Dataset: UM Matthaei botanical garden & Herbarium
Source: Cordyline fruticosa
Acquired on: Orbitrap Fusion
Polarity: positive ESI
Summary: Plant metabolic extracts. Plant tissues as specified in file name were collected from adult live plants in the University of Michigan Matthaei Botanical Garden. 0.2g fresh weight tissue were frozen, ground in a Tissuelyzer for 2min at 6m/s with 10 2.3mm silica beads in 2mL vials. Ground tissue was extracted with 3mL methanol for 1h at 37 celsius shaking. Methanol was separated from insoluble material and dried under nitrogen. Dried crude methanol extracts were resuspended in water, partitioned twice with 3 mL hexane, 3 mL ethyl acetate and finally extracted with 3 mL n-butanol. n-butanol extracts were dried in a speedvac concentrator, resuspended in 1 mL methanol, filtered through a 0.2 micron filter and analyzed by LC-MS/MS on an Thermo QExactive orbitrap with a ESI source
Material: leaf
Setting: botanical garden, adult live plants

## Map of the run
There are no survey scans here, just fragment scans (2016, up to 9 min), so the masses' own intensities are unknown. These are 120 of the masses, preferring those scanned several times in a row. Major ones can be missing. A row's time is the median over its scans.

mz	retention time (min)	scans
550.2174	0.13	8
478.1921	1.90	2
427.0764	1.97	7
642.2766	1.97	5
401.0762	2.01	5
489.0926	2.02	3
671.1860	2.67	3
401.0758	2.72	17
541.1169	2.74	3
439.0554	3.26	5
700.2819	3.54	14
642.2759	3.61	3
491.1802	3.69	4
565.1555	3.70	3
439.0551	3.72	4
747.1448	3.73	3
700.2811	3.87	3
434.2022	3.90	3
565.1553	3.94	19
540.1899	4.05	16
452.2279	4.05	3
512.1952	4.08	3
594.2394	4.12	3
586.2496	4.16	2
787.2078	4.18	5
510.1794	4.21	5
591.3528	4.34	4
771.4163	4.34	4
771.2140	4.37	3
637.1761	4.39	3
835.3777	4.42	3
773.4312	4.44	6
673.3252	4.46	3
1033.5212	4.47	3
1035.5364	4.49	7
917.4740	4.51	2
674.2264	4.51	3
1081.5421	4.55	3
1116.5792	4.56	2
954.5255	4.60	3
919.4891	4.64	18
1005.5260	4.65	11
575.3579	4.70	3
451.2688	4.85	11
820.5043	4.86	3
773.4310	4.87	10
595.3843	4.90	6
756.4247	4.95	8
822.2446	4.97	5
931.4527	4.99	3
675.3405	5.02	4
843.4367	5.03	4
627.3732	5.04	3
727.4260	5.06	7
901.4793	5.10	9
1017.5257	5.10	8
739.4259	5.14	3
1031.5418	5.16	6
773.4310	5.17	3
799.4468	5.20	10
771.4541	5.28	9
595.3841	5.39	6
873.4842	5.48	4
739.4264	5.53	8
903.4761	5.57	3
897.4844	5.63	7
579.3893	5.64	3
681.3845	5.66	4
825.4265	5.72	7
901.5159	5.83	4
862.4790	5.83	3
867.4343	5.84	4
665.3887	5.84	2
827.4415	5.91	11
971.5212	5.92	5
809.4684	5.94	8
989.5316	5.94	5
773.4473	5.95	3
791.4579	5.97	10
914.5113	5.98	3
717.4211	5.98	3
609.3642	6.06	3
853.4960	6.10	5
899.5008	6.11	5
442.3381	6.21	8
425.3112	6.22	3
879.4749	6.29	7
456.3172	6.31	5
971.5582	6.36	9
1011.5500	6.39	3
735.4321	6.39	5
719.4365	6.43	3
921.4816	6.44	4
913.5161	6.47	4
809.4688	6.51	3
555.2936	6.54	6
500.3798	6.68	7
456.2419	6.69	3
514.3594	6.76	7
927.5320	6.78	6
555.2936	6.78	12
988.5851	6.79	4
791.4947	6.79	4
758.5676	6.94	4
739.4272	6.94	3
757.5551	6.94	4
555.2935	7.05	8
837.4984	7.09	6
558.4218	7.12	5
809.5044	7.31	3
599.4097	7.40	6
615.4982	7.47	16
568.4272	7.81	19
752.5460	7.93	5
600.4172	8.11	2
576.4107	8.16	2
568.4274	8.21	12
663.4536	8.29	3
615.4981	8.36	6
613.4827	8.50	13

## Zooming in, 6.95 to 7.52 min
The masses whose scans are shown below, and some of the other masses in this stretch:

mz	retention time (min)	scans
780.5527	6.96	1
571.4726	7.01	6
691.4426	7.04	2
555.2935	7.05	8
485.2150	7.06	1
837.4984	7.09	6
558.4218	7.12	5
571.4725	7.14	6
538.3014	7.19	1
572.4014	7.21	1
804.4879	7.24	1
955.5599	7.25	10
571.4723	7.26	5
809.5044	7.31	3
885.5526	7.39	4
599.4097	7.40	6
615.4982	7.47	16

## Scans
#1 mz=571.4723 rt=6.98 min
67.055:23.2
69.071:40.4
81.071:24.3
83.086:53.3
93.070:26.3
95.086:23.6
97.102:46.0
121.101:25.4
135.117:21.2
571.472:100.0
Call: Fragment formulas: 121.101 C9H13+, 97.102 C7H13+, 93.070 C7H9+, 83.086 C6H11+, 81.071 C6H9+, 69.071 C5H9+. Ion formula C37H63O4+; adduct and structure open. Class: Glycerolipids.

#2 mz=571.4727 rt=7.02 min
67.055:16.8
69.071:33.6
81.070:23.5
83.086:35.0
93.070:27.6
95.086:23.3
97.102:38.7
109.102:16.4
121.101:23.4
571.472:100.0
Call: Ion formula C37H63O4+; adduct and structure open. Class: Glycerolipids.

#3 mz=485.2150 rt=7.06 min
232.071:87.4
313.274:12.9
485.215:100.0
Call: Candidate ion formulas, none certain: C20H38O11P+, score 0.42. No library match.

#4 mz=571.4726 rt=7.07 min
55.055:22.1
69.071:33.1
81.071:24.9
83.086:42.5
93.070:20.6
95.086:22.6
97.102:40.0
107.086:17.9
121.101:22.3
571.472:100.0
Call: Assigned product ions: 97.102 C7H13+, 83.086 C6H11+, 81.071 C6H9+, 69.071 C5H9+. Ion formula C37H63O4+; adduct and structure open. Class: Glycerolipids.

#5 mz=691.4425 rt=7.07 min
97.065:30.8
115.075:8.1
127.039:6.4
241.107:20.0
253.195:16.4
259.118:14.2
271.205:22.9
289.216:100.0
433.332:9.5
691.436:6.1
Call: Assigned ions: 289.216 C19H29O2+, 97.065 C6H9O+. Ion formula probably C39H63O10+.

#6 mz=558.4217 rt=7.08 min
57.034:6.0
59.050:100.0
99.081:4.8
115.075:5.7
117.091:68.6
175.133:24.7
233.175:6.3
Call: Peaks explained: 233.175 C12H25O4+, 175.133 C9H19O3+, 117.091 C6H13O2+, 59.050 C3H7O+. PPG (9), CC(O)COC(C)COC(C)COC(C)COC(C)COC(C)COC(C)COC(C)COC(C)CO; C27H56O10, [M+NH4]+. No standard was run.
Chance of each structure for C27H56O10 [M+NH4]+:
PPG (9), CC(O)COC(C)COC(C)COC(C)COC(C)COC(C)COC(C)COC(C)COC(C)CO (96%)
something else (4%)

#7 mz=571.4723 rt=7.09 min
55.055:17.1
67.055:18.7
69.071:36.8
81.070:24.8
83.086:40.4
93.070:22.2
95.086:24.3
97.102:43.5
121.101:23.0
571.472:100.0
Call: Fragments: 97.102 C7H13+, 83.086 C6H11+. Ion formula C37H63O4+; adduct and structure open.

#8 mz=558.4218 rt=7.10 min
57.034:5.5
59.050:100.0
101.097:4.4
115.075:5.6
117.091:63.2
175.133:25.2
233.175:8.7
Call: Assigned product ions: 233.175 C12H25O4+, 175.133 C9H19O3+, 117.091 C6H13O2+, 115.075 C6H11O2+, 59.050 C3H7O+, 57.034 C3H5O+. PPG (9), CC(O)COC(C)COC(C)COC(C)COC(C)COC(C)COC(C)COC(C)COC(C)CO; C27H56O10, [M+NH4]+. No standard was run. Class: Organooxygen compounds.
Chance of each structure for C27H56O10 [M+NH4]+:
PPG (9), CC(O)COC(C)COC(C)COC(C)COC(C)COC(C)COC(C)COC(C)COC(C)CO (96%)
something else (4%)

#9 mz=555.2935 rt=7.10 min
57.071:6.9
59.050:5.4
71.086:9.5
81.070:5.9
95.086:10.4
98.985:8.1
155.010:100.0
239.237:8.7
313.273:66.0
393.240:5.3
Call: Assigned product ions: 313.273 C19H37O3+, 239.237 C16H31O+, 155.010 C3H8O5P+, 98.985 H4O4P+, 95.086 C7H11+, 71.086 C5H11+. A weak lead: LPI 16:0, C25H49O12P, [M+H-H2O]+.

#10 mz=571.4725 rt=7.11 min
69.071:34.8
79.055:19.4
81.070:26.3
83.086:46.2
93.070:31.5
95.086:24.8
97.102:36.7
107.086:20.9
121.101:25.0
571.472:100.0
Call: Peaks explained: 97.102 C7H13+, 93.070 C7H9+, 83.086 C6H11+, 69.071 C5H9+. Ion formula C37H63O4+; adduct and structure open. Class: Glycerolipids.

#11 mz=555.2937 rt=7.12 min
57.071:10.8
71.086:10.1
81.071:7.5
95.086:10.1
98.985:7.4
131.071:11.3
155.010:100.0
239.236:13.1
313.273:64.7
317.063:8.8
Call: Peaks explained: 313.273 C19H37O3+, 155.010 C3H8O5P+, 131.071 C6H11O3+, 95.086 C7H11+, 71.086 C5H11+, 57.071 C4H9+. A weak lead: LPI 16:0, C25H49O12P, [M+H-H2O]+.

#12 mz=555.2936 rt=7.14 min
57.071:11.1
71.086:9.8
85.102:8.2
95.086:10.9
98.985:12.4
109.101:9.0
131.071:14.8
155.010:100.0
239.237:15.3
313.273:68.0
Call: A weak lead: LPI 16:0, C25H49O12P, [M+H-H2O]+.

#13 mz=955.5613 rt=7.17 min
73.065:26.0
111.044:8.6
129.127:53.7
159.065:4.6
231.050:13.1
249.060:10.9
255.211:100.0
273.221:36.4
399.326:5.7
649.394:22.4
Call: Low-mass fragments fit 129.127 C8H17O+, 111.044 C6H7O2+, 73.065 C4H9O+. Formula: undetermined. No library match.

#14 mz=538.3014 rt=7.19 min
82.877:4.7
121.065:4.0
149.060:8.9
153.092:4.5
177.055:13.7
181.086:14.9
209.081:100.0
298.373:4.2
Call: Candidate ion formulas, none certain: C28H44NO9+, score 0.75. Assuming C28H44NO9+: fragment formulas: 209.081 C11H13O4+, 181.086 C10H13O3+, 177.055 C10H9O3+, 149.060 C9H9O2+. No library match.

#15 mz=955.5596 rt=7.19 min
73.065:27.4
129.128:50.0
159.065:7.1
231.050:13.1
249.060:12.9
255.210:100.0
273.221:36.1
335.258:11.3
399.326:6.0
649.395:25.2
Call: Low-mass fragments fit 129.128 C8H17O+, 73.065 C4H9O+. Formula: undetermined. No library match.

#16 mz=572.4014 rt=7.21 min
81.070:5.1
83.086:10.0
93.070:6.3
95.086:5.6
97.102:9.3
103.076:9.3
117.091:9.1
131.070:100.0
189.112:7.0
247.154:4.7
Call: Fragment formulas: 131.070 C6H11O3+, 103.076 C5H11O2+, 83.086 C6H11+. Ion C27H58NO11+, likely [M+NH4]+ of C27H54O11; structure open.
Chance of each structure for C27H54O11 [M+NH4]+:
CC(O)COC(C)COC(C)COC(C)COC(C)COC(C)COC(C)COC(C)COC(C)C(=O)O (in silico) (12%)
CC(O)COC(C)COC(C)COC(C)COC(C)COC(C)COC(C)COC(C)COCCC(=O)O (5%)
CC(O)COC(C)COC(C)COC(C)C(=O)OC(C)COC(C)COC(C)COC(C)COC(C)CO (5%)
something else (78%)

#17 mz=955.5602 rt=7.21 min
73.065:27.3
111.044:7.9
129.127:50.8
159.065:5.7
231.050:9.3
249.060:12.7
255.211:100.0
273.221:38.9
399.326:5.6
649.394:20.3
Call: Low-mass fragments fit 129.127 C8H17O+, 111.044 C6H7O2+, 73.065 C4H9O+. Formula: undetermined. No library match.

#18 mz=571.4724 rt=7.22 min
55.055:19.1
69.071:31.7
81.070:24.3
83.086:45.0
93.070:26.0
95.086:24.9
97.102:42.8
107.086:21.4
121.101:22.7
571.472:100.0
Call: Fragment formulas: 97.102 C7H13+, 83.086 C6H11+. Ion formula probably C37H63O4+.

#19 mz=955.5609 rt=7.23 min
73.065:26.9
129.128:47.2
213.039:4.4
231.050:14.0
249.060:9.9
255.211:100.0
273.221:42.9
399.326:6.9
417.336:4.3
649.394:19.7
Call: Low-mass fragments fit 129.128 C8H17O+, 73.065 C4H9O+. Formula: undetermined. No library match.

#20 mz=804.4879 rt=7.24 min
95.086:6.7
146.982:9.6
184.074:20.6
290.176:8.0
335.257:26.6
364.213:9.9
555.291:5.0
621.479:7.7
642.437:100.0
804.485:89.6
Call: Neutral losses: C6H10O5 to 642.437. Low-mass fragments fit 95.086 C7H11+. Formula: undetermined. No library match.

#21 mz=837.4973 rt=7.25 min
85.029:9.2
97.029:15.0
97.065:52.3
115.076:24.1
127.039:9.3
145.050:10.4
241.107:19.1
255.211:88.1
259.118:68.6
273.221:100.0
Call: Fragments: 273.221 C19H29O+, 255.211 C19H27+. Ion formula probably C45H73O14+.

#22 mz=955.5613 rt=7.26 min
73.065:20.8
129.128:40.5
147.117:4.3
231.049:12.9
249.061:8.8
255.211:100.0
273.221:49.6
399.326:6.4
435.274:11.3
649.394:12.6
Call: Low-mass fragments fit 129.128 C8H17O+, 73.065 C4H9O+. Formula: undetermined. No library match.

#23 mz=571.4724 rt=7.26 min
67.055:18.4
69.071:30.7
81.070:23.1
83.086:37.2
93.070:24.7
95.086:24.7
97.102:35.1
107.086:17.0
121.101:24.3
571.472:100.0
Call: Assigned product ions: 121.101 C9H13+, 97.102 C7H13+, 95.086 C7H11+, 93.070 C7H9+, 83.086 C6H11+, 69.071 C5H9+. Ion formula probably C37H63O4+.

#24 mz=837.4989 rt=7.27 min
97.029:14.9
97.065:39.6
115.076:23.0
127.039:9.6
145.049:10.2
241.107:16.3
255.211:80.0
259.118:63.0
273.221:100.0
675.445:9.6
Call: Assigned ions: 273.221 C19H29O+, 259.118 C12H19O6+, 255.211 C19H27+, 241.107 C12H17O5+, 115.076 C6H11O2+, 97.065 C6H9O+. Ion formula probably C45H73O14+.

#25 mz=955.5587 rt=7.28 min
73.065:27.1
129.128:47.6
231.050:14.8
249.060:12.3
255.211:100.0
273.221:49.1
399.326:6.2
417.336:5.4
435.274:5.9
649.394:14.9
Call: Low-mass fragments fit 129.128 C8H17O+, 73.065 C4H9O+. Formula: undetermined. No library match.

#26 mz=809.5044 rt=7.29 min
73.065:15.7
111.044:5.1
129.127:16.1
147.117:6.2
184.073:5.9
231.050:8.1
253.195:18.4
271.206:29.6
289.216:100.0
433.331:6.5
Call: Low-mass fragments fit 147.117 C11H15+, 129.127 C8H17O+, 111.044 C6H7O2+, 73.065 C4H9O+. Formula: undetermined. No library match.

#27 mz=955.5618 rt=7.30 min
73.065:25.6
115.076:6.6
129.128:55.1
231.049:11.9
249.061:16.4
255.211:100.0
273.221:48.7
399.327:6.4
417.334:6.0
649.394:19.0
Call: Low-mass fragments fit 129.128 C8H17O+, 115.076 C6H11O2+, 73.065 C4H9O+. Formula: undetermined. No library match.

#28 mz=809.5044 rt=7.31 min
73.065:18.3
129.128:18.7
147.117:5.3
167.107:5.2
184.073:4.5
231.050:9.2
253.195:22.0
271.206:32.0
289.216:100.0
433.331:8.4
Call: Low-mass fragments fit 147.117 C11H15+, 129.128 C8H17O+, 73.065 C4H9O+. Formula: undetermined. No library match.

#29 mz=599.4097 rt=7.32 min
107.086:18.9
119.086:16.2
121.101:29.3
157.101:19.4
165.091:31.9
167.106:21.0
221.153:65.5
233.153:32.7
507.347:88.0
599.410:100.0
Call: Peaks explained: 507.347 C33H47O4+, 233.153 C15H21O2+, 221.153 C14H21O2+, 167.106 C10H15O2+, 165.091 C10H13O2+, 121.101 C9H13+. Ion formula probably C40H55O4+.

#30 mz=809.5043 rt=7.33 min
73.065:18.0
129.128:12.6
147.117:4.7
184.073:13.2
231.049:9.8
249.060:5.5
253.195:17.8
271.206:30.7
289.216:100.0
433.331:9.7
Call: Low-mass fragments fit 129.128 C8H17O+, 73.065 C4H9O+. Formula: undetermined. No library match.

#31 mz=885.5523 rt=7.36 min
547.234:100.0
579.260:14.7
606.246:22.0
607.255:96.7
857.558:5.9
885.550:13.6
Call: Assigned ions: 607.255 C35H35N4O6+, 547.234 C33H31N4O4+. [M+H]+ of C55H72N4O6; a weak lead is Pheophytin-b, C=Cc1c(C)c2cc3nc(c4c5[nH]c(cc6nc(cc1[nH]2)C(C=O)=C6CC)c(C)c5C(=O)C4C(=O)OC)C(CCC(=O)OCC=C(C)CCCC(C)CCCC(C)CCCC(C)C)C3C or something close to it.

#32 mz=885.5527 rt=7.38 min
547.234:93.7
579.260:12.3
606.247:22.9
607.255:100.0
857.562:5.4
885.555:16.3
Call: Assigned ions: 607.255 C35H35N4O6+, 579.260 C34H35N4O5+, 547.234 C33H31N4O4+. [M+H]+ of C55H72N4O6; a weak lead is Pheophytin-b, C=Cc1c(C)c2cc3nc(c4c5[nH]c(cc6nc(cc1[nH]2)C(C=O)=C6CC)c(C)c5C(=O)C4C(=O)OC)C(CCC(=O)OCC=C(C)CCCC(C)CCCC(C)CCCC(C)C)C3C or something close to it. Class: Tetrapyrroles and derivatives.

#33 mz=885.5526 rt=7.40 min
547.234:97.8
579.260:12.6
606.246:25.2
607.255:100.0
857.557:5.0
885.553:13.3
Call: Peaks explained: 607.255 C35H35N4O6+, 547.234 C33H31N4O4+. [M+H]+ of C55H72N4O6; a weak lead is Pheophytin-b, C=Cc1c(C)c2cc3nc(c4c5[nH]c(cc6nc(cc1[nH]2)C(C=O)=C6CC)c(C)c5C(=O)C4C(=O)OC)C(CCC(=O)OCC=C(C)CCCC(C)CCCC(C)CCCC(C)C)C3C or something close to it. Class: Tetrapyrroles and derivatives.

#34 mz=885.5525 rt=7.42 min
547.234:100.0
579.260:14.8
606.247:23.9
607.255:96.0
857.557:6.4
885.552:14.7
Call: Fragment formulas: 857.557 C54H73N4O5+, 607.255 C35H35N4O6+, 579.260 C34H35N4O5+, 547.234 C33H31N4O4+. [M+H]+ of C55H72N4O6; a weak lead is Pheophytin-b, C=Cc1c(C)c2cc3nc(c4c5[nH]c(cc6nc(cc1[nH]2)C(C=O)=C6CC)c(C)c5C(=O)C4C(=O)OC)C(CCC(=O)OCC=C(C)CCCC(C)CCCC(C)CCCC(C)C)C3C or something close to it. Class: Tetrapyrroles and derivatives.

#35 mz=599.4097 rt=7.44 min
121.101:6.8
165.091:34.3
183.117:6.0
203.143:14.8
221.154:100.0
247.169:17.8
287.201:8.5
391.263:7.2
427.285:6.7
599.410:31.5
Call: Ion formula probably C40H55O4+.

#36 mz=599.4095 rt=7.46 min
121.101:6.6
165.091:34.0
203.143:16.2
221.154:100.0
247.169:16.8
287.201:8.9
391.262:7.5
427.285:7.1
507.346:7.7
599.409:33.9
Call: Ion formula probably C40H55O4+.

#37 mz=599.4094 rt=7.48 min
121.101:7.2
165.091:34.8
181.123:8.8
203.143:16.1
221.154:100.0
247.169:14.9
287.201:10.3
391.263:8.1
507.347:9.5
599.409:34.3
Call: Assigned product ions: 221.154 C14H21O2+, 203.143 C14H19O+, 165.091 C10H13O2+. Ion formula probably C40H55O4+.

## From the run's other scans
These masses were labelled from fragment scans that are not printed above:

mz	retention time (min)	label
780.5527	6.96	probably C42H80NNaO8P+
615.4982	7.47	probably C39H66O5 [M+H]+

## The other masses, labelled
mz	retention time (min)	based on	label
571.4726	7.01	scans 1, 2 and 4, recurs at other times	C37H63O4+ (perhaps background, or a peak's tail)
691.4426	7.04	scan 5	tentatively C39H63O10+
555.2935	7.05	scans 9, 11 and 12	tentatively LPI 16:0, C25H49O12P [M+H-H2O]+
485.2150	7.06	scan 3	unknown
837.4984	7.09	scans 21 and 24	tentatively C45H73O14+
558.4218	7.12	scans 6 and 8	PPG (9), C27H56O10 [M+NH4]+, usually a lab contaminant
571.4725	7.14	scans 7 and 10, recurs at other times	C37H63O4+ (perhaps background, or a peak's tail)
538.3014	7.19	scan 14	unknown
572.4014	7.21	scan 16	probably C27H54O11 [M+NH4]+
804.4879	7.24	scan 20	unknown
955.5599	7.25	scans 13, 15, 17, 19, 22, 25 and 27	unknown
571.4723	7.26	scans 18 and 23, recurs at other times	tentatively C37H63O4+ (perhaps background, or a peak's tail)
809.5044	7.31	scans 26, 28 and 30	unknown
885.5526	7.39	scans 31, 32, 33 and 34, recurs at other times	tentatively Pheophytin-b or an isomer, C55H72N4O6 [M+H]+ (perhaps background, or a peak's tail)
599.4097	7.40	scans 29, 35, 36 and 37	tentatively C40H55O4+